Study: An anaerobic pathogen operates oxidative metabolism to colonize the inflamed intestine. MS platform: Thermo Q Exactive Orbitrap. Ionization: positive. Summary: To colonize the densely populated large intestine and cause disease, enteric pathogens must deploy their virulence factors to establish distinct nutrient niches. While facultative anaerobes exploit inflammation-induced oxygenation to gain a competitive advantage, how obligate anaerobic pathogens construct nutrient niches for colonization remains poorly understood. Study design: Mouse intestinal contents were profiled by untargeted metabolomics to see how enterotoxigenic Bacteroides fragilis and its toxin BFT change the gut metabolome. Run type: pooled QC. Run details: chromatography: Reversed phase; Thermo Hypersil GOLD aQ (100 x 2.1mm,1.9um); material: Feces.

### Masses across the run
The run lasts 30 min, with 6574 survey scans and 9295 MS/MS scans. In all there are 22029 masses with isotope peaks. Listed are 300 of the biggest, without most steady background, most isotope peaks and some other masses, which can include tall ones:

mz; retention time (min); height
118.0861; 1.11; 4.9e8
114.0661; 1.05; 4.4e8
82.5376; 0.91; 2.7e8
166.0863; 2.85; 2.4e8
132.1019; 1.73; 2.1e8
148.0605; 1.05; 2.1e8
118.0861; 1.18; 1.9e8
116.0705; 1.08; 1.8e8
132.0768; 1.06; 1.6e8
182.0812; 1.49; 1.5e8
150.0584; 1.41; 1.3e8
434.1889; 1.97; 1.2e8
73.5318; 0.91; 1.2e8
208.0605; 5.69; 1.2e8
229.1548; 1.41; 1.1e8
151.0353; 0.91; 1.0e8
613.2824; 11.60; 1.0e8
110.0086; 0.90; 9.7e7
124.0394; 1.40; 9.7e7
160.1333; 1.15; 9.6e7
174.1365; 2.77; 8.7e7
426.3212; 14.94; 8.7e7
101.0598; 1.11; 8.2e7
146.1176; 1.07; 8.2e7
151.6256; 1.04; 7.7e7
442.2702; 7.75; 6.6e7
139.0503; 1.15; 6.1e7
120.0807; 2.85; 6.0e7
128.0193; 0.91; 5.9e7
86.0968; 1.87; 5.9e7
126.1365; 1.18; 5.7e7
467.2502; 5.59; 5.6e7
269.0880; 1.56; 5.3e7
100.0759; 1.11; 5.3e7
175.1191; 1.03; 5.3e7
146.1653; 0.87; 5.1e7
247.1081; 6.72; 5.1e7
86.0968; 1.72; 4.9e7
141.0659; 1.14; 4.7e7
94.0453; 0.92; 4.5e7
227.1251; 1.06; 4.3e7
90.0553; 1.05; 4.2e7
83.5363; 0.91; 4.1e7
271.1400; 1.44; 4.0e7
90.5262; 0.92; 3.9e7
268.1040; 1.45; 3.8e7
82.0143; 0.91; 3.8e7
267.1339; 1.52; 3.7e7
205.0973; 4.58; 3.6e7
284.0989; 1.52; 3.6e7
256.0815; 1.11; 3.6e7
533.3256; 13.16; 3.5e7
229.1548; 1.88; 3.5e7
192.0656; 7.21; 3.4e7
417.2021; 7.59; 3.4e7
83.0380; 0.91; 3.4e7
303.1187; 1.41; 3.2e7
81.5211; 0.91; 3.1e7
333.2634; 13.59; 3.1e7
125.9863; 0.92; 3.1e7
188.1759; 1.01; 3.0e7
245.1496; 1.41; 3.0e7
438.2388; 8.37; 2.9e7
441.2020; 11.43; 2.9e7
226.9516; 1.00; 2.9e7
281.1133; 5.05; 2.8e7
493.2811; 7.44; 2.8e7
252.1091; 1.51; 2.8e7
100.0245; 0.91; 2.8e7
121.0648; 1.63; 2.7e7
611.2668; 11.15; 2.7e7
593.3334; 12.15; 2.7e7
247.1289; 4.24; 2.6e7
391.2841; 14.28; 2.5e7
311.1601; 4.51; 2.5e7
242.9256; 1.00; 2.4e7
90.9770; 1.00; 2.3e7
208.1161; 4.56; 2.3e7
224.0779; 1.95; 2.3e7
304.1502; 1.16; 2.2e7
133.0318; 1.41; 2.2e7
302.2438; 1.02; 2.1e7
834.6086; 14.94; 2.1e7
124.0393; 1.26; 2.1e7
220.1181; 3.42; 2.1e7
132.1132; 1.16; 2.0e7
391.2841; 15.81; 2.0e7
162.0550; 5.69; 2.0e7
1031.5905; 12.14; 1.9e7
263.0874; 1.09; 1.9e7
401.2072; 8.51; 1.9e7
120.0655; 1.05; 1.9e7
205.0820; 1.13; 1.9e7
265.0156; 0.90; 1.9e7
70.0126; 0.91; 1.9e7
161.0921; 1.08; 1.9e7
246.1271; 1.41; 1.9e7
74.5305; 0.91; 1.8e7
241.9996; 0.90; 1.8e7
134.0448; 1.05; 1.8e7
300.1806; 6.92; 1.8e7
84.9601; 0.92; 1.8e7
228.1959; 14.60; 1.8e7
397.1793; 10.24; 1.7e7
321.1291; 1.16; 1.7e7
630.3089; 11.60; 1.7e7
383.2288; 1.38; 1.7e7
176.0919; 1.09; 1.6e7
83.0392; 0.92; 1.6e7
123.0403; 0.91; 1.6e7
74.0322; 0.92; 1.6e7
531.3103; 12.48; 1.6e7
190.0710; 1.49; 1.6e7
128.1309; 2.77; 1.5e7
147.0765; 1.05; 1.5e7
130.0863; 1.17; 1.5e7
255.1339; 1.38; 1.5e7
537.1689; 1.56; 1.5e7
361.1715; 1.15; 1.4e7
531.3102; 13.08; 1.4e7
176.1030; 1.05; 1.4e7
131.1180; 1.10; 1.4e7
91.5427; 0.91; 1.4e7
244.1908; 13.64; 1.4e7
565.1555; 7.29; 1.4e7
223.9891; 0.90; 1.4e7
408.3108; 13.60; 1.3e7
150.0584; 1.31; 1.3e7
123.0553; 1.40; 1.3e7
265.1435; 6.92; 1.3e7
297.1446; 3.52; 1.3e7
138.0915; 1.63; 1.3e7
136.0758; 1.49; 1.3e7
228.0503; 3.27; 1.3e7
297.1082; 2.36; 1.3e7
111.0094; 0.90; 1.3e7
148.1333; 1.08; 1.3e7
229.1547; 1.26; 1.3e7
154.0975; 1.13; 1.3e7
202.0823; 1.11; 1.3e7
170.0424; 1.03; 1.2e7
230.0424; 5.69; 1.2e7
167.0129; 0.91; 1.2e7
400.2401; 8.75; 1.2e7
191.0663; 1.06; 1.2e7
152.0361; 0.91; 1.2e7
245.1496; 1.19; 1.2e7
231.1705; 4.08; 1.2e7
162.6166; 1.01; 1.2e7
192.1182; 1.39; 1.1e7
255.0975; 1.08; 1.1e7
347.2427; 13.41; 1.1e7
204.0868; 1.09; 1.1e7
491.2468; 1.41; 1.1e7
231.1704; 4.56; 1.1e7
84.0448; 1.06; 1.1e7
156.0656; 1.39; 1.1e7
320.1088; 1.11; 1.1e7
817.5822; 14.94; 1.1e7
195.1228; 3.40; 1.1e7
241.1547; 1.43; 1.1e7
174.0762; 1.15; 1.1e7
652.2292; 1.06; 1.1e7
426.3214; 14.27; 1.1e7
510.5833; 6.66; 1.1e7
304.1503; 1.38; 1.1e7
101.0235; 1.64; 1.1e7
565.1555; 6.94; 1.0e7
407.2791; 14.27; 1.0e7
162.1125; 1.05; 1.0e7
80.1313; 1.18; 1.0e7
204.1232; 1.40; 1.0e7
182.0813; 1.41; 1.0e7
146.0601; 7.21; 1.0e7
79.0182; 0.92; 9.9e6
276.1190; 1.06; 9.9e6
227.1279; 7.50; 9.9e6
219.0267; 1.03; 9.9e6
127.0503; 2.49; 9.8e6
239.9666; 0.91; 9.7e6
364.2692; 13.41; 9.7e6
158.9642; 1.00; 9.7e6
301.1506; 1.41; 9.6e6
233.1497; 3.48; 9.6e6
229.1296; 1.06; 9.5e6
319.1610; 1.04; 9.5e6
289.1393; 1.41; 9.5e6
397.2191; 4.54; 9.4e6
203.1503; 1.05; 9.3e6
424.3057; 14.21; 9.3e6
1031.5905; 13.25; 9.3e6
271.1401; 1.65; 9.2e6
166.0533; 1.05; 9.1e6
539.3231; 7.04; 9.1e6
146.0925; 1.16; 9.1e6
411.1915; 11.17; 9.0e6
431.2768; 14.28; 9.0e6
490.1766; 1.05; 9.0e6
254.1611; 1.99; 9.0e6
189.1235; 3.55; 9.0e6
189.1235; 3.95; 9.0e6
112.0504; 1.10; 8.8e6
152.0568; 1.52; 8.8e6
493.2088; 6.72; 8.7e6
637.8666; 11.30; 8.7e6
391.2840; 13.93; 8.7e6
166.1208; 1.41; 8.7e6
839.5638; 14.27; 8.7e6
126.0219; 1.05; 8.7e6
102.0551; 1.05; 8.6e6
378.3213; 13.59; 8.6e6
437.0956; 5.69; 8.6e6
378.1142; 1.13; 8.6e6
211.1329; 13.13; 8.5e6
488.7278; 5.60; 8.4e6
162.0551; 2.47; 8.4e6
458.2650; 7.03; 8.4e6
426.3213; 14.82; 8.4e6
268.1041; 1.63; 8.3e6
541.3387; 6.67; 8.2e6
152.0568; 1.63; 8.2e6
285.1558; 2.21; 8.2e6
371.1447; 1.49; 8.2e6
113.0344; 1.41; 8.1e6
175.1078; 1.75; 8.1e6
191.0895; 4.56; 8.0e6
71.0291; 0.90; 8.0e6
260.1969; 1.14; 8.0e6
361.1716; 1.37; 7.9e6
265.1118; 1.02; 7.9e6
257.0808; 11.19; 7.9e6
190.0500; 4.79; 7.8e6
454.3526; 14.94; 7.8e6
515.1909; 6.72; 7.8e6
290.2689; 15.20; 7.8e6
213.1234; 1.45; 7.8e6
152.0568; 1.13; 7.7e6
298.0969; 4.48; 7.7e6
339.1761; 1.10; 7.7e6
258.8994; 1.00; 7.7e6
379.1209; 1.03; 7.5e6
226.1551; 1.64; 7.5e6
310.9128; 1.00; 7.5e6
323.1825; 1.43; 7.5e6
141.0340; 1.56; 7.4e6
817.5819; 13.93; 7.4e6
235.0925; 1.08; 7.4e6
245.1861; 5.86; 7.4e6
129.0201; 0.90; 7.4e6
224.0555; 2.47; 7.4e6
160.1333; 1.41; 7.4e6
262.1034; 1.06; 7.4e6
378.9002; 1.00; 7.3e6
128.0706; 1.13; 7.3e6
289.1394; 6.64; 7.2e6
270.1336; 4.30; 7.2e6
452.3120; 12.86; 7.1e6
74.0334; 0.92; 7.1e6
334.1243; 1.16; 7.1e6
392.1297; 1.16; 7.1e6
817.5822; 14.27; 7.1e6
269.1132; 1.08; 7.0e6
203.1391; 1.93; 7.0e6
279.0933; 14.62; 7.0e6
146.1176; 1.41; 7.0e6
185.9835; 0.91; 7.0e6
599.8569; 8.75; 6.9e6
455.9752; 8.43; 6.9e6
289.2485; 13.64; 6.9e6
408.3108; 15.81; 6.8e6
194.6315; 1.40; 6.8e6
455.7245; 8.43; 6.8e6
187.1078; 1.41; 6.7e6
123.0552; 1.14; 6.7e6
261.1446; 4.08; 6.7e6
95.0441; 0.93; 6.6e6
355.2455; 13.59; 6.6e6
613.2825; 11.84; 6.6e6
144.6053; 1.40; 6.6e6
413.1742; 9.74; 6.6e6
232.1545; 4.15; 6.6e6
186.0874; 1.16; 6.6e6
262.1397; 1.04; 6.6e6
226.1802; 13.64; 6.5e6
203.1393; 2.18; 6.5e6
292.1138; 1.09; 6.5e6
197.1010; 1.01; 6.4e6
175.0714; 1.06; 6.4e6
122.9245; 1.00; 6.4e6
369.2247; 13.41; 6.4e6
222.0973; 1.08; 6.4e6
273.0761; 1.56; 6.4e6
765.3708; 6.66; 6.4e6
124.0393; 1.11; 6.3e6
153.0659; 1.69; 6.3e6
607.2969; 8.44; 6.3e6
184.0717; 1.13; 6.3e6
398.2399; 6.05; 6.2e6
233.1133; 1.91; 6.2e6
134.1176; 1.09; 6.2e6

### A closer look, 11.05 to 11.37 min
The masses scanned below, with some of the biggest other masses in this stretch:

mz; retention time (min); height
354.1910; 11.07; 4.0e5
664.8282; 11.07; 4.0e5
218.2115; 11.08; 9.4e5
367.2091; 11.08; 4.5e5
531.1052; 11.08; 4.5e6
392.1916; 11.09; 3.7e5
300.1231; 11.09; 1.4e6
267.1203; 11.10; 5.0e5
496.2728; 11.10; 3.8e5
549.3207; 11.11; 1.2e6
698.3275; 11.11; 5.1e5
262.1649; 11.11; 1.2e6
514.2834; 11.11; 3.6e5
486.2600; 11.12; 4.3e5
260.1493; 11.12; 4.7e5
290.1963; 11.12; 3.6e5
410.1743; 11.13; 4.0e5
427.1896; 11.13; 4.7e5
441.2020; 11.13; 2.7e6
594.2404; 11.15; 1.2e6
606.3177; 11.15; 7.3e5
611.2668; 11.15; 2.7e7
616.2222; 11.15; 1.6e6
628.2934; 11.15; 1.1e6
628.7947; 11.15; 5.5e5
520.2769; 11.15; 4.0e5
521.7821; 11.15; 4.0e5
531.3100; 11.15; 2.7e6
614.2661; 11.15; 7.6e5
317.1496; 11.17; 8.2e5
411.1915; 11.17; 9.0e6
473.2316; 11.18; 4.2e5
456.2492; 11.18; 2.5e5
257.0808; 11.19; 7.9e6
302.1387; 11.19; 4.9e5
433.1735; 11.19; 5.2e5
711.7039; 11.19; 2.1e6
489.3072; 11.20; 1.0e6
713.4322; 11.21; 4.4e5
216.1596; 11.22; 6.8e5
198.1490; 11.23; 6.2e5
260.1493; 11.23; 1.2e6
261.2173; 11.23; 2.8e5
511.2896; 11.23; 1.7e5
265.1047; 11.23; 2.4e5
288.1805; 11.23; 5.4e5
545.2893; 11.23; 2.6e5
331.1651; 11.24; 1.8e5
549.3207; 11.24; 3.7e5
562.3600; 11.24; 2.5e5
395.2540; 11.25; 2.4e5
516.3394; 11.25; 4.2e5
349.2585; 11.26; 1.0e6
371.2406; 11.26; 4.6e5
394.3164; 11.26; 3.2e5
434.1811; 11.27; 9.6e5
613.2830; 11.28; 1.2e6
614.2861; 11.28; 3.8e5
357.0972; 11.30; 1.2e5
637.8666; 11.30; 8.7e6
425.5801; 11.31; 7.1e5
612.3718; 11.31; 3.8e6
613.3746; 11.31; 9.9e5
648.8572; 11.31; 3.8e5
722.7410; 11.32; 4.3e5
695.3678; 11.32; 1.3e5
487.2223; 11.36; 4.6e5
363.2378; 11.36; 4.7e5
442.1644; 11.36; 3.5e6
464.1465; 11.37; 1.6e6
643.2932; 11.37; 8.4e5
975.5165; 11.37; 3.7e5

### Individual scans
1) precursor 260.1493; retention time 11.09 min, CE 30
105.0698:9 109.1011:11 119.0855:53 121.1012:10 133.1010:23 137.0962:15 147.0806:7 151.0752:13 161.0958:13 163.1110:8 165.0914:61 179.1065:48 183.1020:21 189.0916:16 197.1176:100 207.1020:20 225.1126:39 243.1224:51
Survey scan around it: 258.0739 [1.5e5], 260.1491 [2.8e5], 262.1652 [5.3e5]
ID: Ion formula C12H22NO5+; adduct and structure open.
Peaks:
- 243.1224 C12H19O5+ loss of NH3
- 225.1126 C12H17O4+ loss of H2O + NH3
- 207.1020 C12H15O3+ loss of 2 H2O + NH3
- 197.1176 C11H17O3+ loss of CH5NO2
- 189.0916 C12H13O2+
- 183.1020 C10H15O3+ loss of C2H7NO2
- 179.1065 C11H15O2+
- 165.0914 C10H13O2+
- 163.1110 C11H15O+
- 161.0958 C11H13O+
- 151.0752 C9H11O2+
- 147.0806 C10H11O+
- 137.0962 C9H13O+ loss of C3H9NO4
- 133.1010 C10H13+
- 121.1012 C9H13+ loss of C3H9NO5
- 119.0855 C9H11+
- 109.1011 C8H13+ loss of C4H9NO5
- 105.0698 C8H9+

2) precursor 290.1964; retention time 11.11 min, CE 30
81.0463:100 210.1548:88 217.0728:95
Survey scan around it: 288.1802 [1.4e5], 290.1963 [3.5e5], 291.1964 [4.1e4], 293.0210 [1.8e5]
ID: Ion formula probably C14H28NO5+. Another ion of the same compound would help confirm this. Much of the strong signal is not assigned to this ion.

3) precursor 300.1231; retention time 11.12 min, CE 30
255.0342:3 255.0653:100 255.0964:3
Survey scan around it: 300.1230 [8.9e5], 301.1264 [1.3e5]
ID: Ion formula probably C17H18NO4+.
Peaks:
- 255.0653 C15H11O4+ loss of C2H7N

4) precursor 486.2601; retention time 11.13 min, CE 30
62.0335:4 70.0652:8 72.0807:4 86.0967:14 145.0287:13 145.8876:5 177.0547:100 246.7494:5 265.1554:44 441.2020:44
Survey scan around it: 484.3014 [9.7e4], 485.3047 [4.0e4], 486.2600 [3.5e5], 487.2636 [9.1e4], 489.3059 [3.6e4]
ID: Precursor loses C2H7N to 441.2020. Ranked ion formulas (unconfirmed): C26H36N3O6+, score 0.65. If right, neutral C26H35N3O6, [M+H]+. Under C26H36N3O6+: peaks explained: 441.2020 C24H29N2O6+, 265.1554 C14H21N2O3+, 177.0547 C10H9O3+, 145.0287 C9H5O2+, 86.0967 C5H12N+, 72.0807 C4H10N+, 70.0652 C4H8N+.

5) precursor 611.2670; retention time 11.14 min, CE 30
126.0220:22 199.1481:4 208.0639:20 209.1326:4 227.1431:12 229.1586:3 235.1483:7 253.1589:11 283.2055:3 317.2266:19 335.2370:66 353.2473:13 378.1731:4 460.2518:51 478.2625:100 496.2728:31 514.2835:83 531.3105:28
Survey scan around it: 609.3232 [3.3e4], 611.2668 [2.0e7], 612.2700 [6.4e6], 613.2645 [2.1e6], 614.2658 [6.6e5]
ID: C26H47N2O10S2+; most likely C26H43NO10S2 as [M+NH4]+. No structure assigned.
Chance of each structure for C26H43NO10S2 [M+NH4]+:
- CC(CCC(=O)NCCS(=O)(=O)O)C1CCC2C3C(O)CC4CC(OS(=O)(=O)O)CCC4(C)C3CC(=O)C12C (in silico) (0.16)
- CC(CCC(=O)NCCS(=O)(=O)O)C1CCC2C3C(OS(=O)(=O)O)CC4CC(O)CCC4(C)C3CC(=O)C12C (in silico) (0.03)
- none of these (0.81)
Peaks:
- 531.3105 C26H47N2O7S+ loss of SO3
- 514.2835 C26H44NO7S+ loss of H3NO3S
- 227.1431 C16H19O+
- 208.0639 C7H14NO4S+
- 126.0220 C2H8NO3S+

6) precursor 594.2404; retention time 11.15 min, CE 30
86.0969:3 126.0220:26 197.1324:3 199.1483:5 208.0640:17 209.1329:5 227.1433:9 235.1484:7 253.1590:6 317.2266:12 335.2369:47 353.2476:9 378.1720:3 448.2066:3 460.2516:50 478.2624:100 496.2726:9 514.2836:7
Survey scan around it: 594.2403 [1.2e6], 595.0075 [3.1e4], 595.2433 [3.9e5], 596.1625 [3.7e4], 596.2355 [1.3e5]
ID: Elutes with scan 5, and together they fit one molecule, C26H43NO10S2, as [M+NH4]+ there and [M+H]+ here. That would make the ion C26H44NO10S2+.

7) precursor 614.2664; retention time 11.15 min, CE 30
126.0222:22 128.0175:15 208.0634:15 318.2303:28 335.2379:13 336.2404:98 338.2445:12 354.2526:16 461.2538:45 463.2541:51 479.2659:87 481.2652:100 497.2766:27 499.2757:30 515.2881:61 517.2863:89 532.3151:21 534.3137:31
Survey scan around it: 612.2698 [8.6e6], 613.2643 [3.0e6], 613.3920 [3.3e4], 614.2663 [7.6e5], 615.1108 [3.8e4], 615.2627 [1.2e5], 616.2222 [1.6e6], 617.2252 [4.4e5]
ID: Ranked ion formulas (unconfirmed): C33H39F3N3O3S+, score 0.42.

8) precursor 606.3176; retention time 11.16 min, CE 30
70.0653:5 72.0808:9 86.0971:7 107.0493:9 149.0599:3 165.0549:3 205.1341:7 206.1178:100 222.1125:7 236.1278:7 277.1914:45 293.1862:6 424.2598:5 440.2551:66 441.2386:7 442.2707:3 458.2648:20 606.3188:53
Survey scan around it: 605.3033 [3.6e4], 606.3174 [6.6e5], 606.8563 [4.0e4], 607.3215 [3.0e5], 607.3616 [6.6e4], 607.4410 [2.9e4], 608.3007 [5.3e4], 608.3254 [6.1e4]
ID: Small ions: 107.0493 C7H7O+, 72.0808 C4H10N+. Ranked ion formulas (unconfirmed): C34H44N3O7+, score 0.41.

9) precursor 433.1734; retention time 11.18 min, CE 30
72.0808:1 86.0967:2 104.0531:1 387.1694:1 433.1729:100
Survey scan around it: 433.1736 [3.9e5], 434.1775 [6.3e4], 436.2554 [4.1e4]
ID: Ion formula probably C23H26N2NaO5+. This scan alone may not settle the call.
Peaks:
- 433.1729 C23H26N2NaO5+ precursor
- 387.1694 C22H24N2NaO3+ loss of CH2O2
- 86.0967 C5H12N+
- 72.0808 C4H10N+

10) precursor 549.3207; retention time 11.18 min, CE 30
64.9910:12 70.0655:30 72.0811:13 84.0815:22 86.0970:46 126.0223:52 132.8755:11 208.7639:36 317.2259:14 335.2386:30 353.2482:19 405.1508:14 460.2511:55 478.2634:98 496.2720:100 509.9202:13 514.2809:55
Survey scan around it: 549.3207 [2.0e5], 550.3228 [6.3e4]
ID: C26H49N2O8S+; most likely C26H45NO8S as [M+NH4]+. No structure assigned. Class: Steroids and steroid derivatives. This scan alone may not settle the call.
Chance of each structure for C26H45NO8S [M+NH4]+:
- CC(CCC(=O)NCCS(=O)(=O)O)C1CCC2(O)C3C(O)CC4CC(O)CC(O)C4(C)C3CCC12C (0.08)
- CC(CCC(=O)NCCS(=O)(=O)O)C1CCC2C3C(O)CC4C(O)C(O)CCC4(C)C3CC(O)C12C (0.04)
- CC(CCC(=O)NCCS(=O)(=O)O)C1CCC2C3C(O)C(O)C4CC(O)C(O)CC4(C)C3CCC12C (in silico) (0.04)
- none of these (0.84)
Peaks:
- 496.2720 C26H42NO6S+ loss of 2 H2O + NH3
- 478.2634 C26H40NO5S+
- 460.2511 C26H38NO4S+
- 317.2259 C16H33N2O2S+
- 126.0223 C2H8NO3S+
- 86.0970 C5H12N+
- 84.0815 C5H10N+
- 72.0811 C4H10N+
- 70.0655 C4H8N+

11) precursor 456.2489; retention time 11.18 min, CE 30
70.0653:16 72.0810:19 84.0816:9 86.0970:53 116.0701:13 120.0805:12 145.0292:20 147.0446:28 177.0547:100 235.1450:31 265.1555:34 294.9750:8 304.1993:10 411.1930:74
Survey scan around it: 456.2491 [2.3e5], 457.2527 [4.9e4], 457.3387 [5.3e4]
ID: Ion formula probably C25H34N3O5+.
Peaks:
- 411.1930 C23H27N2O5+ loss of C2H7N
- 265.1555 C14H21N2O3+ loss of C11H13NO2
- 235.1450 C13H19N2O2+
- 177.0547 C10H9O3+
- 147.0446 C9H7O2+
- 145.0292 C9H5O2+
- 120.0805 C8H10N+
- 116.0701 C5H10NO2+
- 86.0970 C5H12N+
- 84.0816 C5H10N+
- 72.0810 C4H10N+
- 70.0653 C4H8N+

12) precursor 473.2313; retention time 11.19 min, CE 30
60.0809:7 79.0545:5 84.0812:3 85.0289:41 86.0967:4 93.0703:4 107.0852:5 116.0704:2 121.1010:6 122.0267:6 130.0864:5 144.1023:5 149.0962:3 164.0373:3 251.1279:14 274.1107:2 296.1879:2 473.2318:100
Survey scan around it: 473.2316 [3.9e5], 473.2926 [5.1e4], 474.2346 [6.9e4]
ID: Ion formula probably C22H37N2O7S+.
Chance of each structure for C22H36N2O7S [M+H]+:
- CCC=CCC=CC(CC(=O)OC(CC(=O)[O-])C[N+](C)(C)C)SCC(NC(C)=O)C(=O)O (in silico) (0.13)
- none of these (0.87)
Peaks:
- 473.2318 C22H37N2O7S+ precursor
- 274.1107 C12H20NO4S+ loss of C10H17NO3
- 251.1279 C14H19O4+
- 164.0373 C5H10NO3S+
- 149.0962 C10H13O+
- 144.1023 C7H14NO2+
- 130.0864 C6H12NO2+
- 122.0267 C3H8NO2S+
- 121.1010 C9H13+
- 116.0704 C5H10NO2+
- 107.0852 C8H11+
- 93.0703 C7H9+
- 86.0967 C5H12N+
- 85.0289 C4H5O2+
- 84.0812 C5H10N+
- 79.0545 C6H7+
- 60.0809 C3H10N+

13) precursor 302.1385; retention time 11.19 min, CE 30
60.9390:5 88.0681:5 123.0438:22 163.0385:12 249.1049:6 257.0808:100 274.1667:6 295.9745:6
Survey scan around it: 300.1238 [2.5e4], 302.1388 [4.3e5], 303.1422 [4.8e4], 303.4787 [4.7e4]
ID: Ion formula C17H20NO4+; adduct and structure open. This scan alone may not settle the call.
Peaks:
- 257.0808 C15H13O4+ loss of C2H7N
- 163.0385 C9H7O3+ loss of C8H13NO
- 123.0438 C7H7O2+ loss of C10H13NO2

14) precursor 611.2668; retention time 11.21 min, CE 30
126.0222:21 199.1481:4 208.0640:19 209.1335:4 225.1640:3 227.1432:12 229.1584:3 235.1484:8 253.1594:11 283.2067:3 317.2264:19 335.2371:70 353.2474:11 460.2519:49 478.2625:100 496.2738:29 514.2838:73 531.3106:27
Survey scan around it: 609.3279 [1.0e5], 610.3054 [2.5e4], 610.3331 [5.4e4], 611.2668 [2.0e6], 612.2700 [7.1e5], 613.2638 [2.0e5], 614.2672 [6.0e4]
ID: C26H47N2O10S2+; most likely C26H43NO10S2 as [M+NH4]+. No structure assigned.
Chance of each structure for C26H43NO10S2 [M+NH4]+:
- CC(CCC(=O)NCCS(=O)(=O)O)C1CCC2C3C(=O)CC4CC(OS(=O)(=O)O)CCC4(C)C3CC(O)C12C (in silico) (0.11)
- CC(CCC(=O)NCCS(=O)(=O)O)C1CCC2C3C(O)CC4CC(=O)CCC4(C)C3CC(OS(=O)(=O)O)C12C (in silico) (0.03)
- none of these (0.86)
Peaks:
- 531.3106 C26H47N2O7S+ loss of SO3
- 514.2838 C26H44NO7S+ loss of H3NO3S
- 253.1594 C18H21O+
- 227.1432 C16H19O+
- 208.0640 C7H14NO4S+
- 126.0222 C2H8NO3S+

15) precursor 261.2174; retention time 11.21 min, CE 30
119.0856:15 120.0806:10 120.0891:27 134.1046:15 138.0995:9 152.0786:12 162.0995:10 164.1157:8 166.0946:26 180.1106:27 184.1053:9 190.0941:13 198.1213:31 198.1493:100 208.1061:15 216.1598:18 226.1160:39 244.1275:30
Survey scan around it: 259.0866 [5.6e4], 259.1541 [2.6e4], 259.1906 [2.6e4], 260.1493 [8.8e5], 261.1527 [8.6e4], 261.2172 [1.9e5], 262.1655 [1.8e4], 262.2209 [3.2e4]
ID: Precursor loses C2H7N to 216.1598.

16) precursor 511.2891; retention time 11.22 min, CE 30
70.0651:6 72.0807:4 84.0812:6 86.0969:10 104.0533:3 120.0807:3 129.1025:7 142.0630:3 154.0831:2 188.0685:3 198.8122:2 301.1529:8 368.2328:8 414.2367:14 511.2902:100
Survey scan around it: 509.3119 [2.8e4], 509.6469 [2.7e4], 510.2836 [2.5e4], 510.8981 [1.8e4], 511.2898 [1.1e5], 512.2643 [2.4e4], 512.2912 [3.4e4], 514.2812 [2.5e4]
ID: Ion formula probably C26H40N4NaO5+.
Peaks:
- 511.2902 C26H40N4NaO5+ precursor
- 414.2367 C21H33N3NaO4+ loss of C5H7NO
- 368.2328 C22H30N3O2+ loss of C4H10NNaO3
- 301.1529 C15H22N2NaO3+
- 188.0685 C9H11NNaO2+
- 142.0630 C8H9NNa+
- 129.1025 C6H13N2O+
- 120.0807 C8H10N+
- 86.0969 C5H12N+
- 84.0812 C5H10N+
- 72.0807 C4H10N+
- 70.0651 C4H8N+

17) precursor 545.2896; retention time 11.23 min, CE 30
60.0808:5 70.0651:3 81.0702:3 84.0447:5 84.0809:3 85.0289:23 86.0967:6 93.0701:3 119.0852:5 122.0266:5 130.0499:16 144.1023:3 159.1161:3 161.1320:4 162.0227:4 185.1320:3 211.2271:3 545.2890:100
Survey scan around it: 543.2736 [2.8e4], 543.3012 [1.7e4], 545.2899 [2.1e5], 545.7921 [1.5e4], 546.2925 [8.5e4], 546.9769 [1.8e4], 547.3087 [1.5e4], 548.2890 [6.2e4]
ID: Small ions: 144.1023 C7H14NO2+, 130.0499 C5H8NO3+, 119.0852 C9H11+, 93.0701 C7H9+, 86.0967 C5H12N+, 85.0289 C4H5O2+, 84.0809 C5H10N+, 84.0447 C4H6NO+, 81.0702 C6H9+, 70.0651 C4H8N+, 60.0808 C3H10N+.

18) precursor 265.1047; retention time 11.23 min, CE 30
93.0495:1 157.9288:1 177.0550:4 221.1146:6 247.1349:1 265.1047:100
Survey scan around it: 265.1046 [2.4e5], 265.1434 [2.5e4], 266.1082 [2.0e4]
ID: Ion formula probably C12H18NaO5+.
Peaks:
- 265.1047 C12H18NaO5+ precursor
- 221.1146 C11H18NaO3+ loss of CO2
- 177.0550 C10H9O3+

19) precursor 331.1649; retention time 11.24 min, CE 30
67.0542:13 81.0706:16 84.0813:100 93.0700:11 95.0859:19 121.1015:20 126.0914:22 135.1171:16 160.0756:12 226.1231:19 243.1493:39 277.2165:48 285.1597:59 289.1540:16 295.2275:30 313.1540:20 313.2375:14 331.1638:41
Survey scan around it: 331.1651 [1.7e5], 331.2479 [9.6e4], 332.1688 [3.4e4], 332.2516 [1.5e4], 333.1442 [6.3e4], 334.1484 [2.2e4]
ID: Precursor loses H2O to 313.1540, C2H2O to 289.1540, CH2O2 to 285.1597. Small ions: 135.1171 C10H15+, 126.0914 C7H12NO+, 121.1015 C9H13+, 95.0859 C7H11+, 93.0700 C7H9+, 84.0813 C5H10N+, 67.0542 C5H7+.

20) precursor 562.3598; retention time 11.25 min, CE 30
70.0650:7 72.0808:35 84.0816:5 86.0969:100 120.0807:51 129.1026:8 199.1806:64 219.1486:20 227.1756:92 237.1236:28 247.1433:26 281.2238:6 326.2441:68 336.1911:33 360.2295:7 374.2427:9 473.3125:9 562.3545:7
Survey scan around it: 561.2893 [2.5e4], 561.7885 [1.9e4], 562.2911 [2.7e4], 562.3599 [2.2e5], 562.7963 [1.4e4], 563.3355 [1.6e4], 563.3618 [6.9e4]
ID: [M+H]+ of C29H47N5O6; a weak lead is CCC(C)C(NC(=O)C(CC(C)C)NC(=O)CNC(=O)C(N)CC(C)C)C(=O)NC(Cc1ccccc1)C(=O)O or something close to it.
Peaks:
- 562.3545 C29H48N5O6+ precursor
- 473.3125 C26H41N4O4+ loss of C3H7NO2
- 336.1911 C17H26N3O4+
- 326.2441 C17H32N3O3+
- 247.1433 C12H17N5O+•
- 237.1236 C12H17N2O3+
- 227.1756 C12H23N2O2+
- 219.1486 C13H19N2O+
- 199.1806 C11H23N2O+
- 129.1026 C6H13N2O+
- 120.0807 C8H10N+
- 86.0969 C5H12N+
- 84.0816 C5H10N+
- 72.0808 C4H10N+
- 70.0650 C4H8N+

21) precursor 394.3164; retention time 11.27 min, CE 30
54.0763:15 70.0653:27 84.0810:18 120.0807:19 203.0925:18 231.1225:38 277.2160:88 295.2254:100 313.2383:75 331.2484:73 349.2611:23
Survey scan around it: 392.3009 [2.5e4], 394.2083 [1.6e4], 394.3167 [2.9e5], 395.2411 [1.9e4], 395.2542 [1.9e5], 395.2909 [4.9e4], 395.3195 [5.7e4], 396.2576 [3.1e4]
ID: Small ions: 120.0807 C8H10N+, 84.0810 C5H10N+, 70.0653 C4H8N+.

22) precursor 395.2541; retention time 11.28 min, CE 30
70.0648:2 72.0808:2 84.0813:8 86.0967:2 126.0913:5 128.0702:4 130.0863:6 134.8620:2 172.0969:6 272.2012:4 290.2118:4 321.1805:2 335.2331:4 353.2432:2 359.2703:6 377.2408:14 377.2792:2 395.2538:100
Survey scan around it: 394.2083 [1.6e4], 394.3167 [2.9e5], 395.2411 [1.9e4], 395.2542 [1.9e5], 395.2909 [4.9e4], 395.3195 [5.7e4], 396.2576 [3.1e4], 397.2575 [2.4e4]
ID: Precursor loses C2H2O to 353.2432, C2H4O2 to 335.2331. Small ions: 172.0969 C8H14NO3+, 130.0863 C6H12NO2+, 128.0702 C6H10NO2+, 126.0913 C7H12NO+, 86.0967 C5H12N+, 84.0813 C5H10N+, 72.0808 C4H10N+, 70.0648 C4H8N+.

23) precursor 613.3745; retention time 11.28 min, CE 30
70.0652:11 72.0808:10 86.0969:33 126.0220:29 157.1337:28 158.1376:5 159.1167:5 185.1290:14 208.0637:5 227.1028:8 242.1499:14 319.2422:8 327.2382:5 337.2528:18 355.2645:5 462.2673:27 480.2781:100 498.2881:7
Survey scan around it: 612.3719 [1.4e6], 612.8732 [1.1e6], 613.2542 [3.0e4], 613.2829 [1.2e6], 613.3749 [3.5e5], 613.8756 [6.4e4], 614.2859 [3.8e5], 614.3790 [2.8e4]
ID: Small ions: 159.1167 C12H15+, 157.1337 C8H17N2O+, 86.0969 C5H12N+, 72.0808 C4H10N+, 70.0652 C4H8N+. The spectrum may be mixed.

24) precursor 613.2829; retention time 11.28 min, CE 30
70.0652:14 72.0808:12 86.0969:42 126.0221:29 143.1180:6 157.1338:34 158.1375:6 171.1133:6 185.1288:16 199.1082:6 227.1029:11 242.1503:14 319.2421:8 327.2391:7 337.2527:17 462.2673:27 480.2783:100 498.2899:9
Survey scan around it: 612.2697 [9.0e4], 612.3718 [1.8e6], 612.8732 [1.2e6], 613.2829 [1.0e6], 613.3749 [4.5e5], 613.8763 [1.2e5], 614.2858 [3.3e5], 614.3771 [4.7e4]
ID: Ion formula C26H49N2O10S2+; adduct and structure open. Class: Steroids and steroid derivatives. The spectrum may be mixed.
Peaks:
- 227.1029 C10H15N2O4+
- 199.1082 C9H15N2O3+
- 185.1288 C9H17N2O2+
- 171.1133 C8H15N2O2+
- 157.1338 C8H17N2O+
- 143.1180 C7H15N2O+
- 126.0221 C2H8NO3S+
- 86.0969 C5H12N+
- 72.0808 C4H10N+
- 70.0652 C4H8N+

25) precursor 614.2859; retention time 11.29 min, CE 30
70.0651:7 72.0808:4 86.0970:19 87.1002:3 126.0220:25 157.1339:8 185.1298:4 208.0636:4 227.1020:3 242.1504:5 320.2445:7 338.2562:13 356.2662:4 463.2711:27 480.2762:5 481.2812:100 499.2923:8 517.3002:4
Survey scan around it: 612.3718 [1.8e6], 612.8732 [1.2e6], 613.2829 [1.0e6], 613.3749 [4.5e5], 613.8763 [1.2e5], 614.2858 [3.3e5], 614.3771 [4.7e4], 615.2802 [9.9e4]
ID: Ion formula C26H49N2O10S2+; adduct and structure open. The selected precursor is its M+1 isotope peak.

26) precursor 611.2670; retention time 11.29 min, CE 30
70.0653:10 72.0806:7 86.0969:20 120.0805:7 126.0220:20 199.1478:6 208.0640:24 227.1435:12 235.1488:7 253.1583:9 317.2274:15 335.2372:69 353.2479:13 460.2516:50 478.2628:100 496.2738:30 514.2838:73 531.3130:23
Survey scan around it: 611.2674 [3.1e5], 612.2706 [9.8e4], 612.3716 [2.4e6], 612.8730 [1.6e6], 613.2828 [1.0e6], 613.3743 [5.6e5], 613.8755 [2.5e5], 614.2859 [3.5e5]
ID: C26H47N2O10S2+; most likely C26H43NO10S2 as [M+NH4]+. No structure assigned.
Chance of each structure for C26H43NO10S2 [M+NH4]+:
- CC(CCC(=O)NCCS(=O)(=O)O)C1CCC2C3C(=O)CC4CC(OS(=O)(=O)O)CCC4(C)C3CC(O)C12C (in silico) (0.11)
- CC(CCC(=O)NCCS(=O)(=O)O)C1CCC2C3C(O)CC4CC(=O)CCC4(C)C3CC(OS(=O)(=O)O)C12C (in silico) (0.03)
- none of these (0.86)
Peaks:
- 514.2838 C26H44NO7S+ loss of H3NO3S
- 317.2274 C24H29+
- 235.1488 C18H19+
- 227.1435 C16H19O+
- 208.0640 C7H14NO4S+
- 199.1478 C15H19+
- 126.0220 C2H8NO3S+
- 120.0805 C8H10N+
- 86.0969 C5H12N+
- 72.0806 C4H10N+
- 70.0653 C4H8N+

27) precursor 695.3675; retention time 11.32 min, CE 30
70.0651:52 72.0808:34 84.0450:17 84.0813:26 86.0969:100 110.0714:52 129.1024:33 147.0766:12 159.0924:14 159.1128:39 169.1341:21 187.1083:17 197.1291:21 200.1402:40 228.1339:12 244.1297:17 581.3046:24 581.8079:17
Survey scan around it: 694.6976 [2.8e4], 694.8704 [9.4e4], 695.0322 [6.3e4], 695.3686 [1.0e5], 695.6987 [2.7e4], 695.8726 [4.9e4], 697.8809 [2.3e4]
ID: Small ions: 169.1341 C9H17N2O+, 159.1128 C7H15N2O2+, 147.0766 C5H11N2O3+, 129.1024 C6H13N2O+, 110.0714 C5H8N3+, 86.0969 C5H12N+, 84.0813 C5H10N+, 72.0808 C4H10N+, 70.0651 C4H8N+. The spectrum may be mixed.

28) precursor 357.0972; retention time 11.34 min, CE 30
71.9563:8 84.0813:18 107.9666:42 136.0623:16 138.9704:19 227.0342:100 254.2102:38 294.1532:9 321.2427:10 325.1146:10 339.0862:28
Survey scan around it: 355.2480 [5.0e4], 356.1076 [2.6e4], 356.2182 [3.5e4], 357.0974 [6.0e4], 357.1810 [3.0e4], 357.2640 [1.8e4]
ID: Precursor loses H2O to 339.0862. Small ions: 136.0623 C5H6N5+, 84.0813 C5H10N+.

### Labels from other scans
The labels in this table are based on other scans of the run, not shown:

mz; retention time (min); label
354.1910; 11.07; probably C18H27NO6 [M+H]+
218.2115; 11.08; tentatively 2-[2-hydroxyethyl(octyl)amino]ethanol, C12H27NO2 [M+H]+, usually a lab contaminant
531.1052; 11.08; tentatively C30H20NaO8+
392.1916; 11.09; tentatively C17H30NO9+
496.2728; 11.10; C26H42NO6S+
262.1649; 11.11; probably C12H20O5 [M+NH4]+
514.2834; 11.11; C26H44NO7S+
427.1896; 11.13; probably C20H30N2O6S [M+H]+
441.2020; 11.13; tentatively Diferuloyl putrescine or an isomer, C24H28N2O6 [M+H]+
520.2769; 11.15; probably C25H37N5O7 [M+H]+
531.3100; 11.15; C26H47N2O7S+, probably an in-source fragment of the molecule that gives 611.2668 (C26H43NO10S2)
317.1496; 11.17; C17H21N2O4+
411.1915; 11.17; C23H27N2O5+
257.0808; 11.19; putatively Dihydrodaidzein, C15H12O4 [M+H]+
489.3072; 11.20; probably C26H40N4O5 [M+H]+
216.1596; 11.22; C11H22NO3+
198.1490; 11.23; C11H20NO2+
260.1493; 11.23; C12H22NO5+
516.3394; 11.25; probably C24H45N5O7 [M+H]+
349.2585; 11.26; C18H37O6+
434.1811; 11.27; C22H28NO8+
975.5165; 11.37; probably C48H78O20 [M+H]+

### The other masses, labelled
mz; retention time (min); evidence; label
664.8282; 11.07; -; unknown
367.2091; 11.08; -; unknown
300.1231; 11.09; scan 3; tentatively C17H18NO4+
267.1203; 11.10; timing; probably [M+Na]+ of the molecule that gives 262.1649 (C12H20O5)
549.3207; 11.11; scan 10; probably C26H45NO8S [M+NH4]+
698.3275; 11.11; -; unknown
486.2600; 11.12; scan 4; unknown
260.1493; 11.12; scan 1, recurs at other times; C12H22NO5+ (perhaps background, or a peak's tail)
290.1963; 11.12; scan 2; tentatively C14H28NO5+ (the spectrum may be mixed)
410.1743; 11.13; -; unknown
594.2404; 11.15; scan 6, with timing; probably [M+H]+ of the molecule that gives 611.2668 (C26H43NO10S2)
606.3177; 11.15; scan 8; unknown
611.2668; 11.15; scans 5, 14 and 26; probably C26H43NO10S2 [M+NH4]+
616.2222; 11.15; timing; probably [M+Na]+ of the molecule that gives 611.2668 (C26H43NO10S2)
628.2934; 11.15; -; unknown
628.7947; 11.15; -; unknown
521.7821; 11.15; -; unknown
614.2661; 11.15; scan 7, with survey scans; probably an isotope peak of 611.2668
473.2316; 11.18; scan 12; tentatively C22H37N2O7S+
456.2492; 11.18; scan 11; tentatively C25H34N3O5+
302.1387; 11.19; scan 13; probably C17H20NO4+
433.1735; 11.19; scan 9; tentatively C23H26N2NaO5+
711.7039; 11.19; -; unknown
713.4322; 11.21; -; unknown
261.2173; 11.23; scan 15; unknown
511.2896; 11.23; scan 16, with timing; probably [M+Na]+ of the molecule that gives 489.3072 (C26H40N4O5)
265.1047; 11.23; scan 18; tentatively C12H18NaO5+
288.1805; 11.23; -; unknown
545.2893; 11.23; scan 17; unknown
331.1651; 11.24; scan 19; unknown
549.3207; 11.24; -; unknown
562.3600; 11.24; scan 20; tentatively CCC(C)C(NC(=O)C(CC(C)C)NC(=O)CNC(=O)C(N)CC(C)C)C(=O)NC(Cc1ccccc1)C(=O)O or an isomer, C29H47N5O6 [M+H]+
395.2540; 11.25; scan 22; unknown
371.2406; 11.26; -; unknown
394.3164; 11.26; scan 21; unknown
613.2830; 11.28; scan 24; C26H49N2O10S2+ (the spectrum may be mixed)
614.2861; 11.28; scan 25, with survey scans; probably an isotope peak of 613.2830
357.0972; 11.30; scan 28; unknown
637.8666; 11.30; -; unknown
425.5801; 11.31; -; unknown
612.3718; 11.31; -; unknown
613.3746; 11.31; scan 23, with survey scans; probably an isotope peak of 612.3718
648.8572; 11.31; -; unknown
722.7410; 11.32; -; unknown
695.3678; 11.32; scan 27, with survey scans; probably an isotope peak of 694.8695
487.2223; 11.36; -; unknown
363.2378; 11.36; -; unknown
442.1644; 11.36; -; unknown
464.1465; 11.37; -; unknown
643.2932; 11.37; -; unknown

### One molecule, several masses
- At 11.11 min, 2 masses probably come from one molecule, C12H20O5: 262.1649 [M+NH4]+ and 267.1203 [M+Na]+.
- At 11.15 min, 4 masses probably come from one molecule, C26H43NO10S2: 611.2668 [M+NH4]+, 594.2404 [M+H]+, 616.2222 [M+Na]+ and 531.3100 fragment.
- At 11.20 min, 2 masses probably come from one molecule, C26H40N4O5: 489.3072 [M+H]+ and 511.2896 [M+Na]+.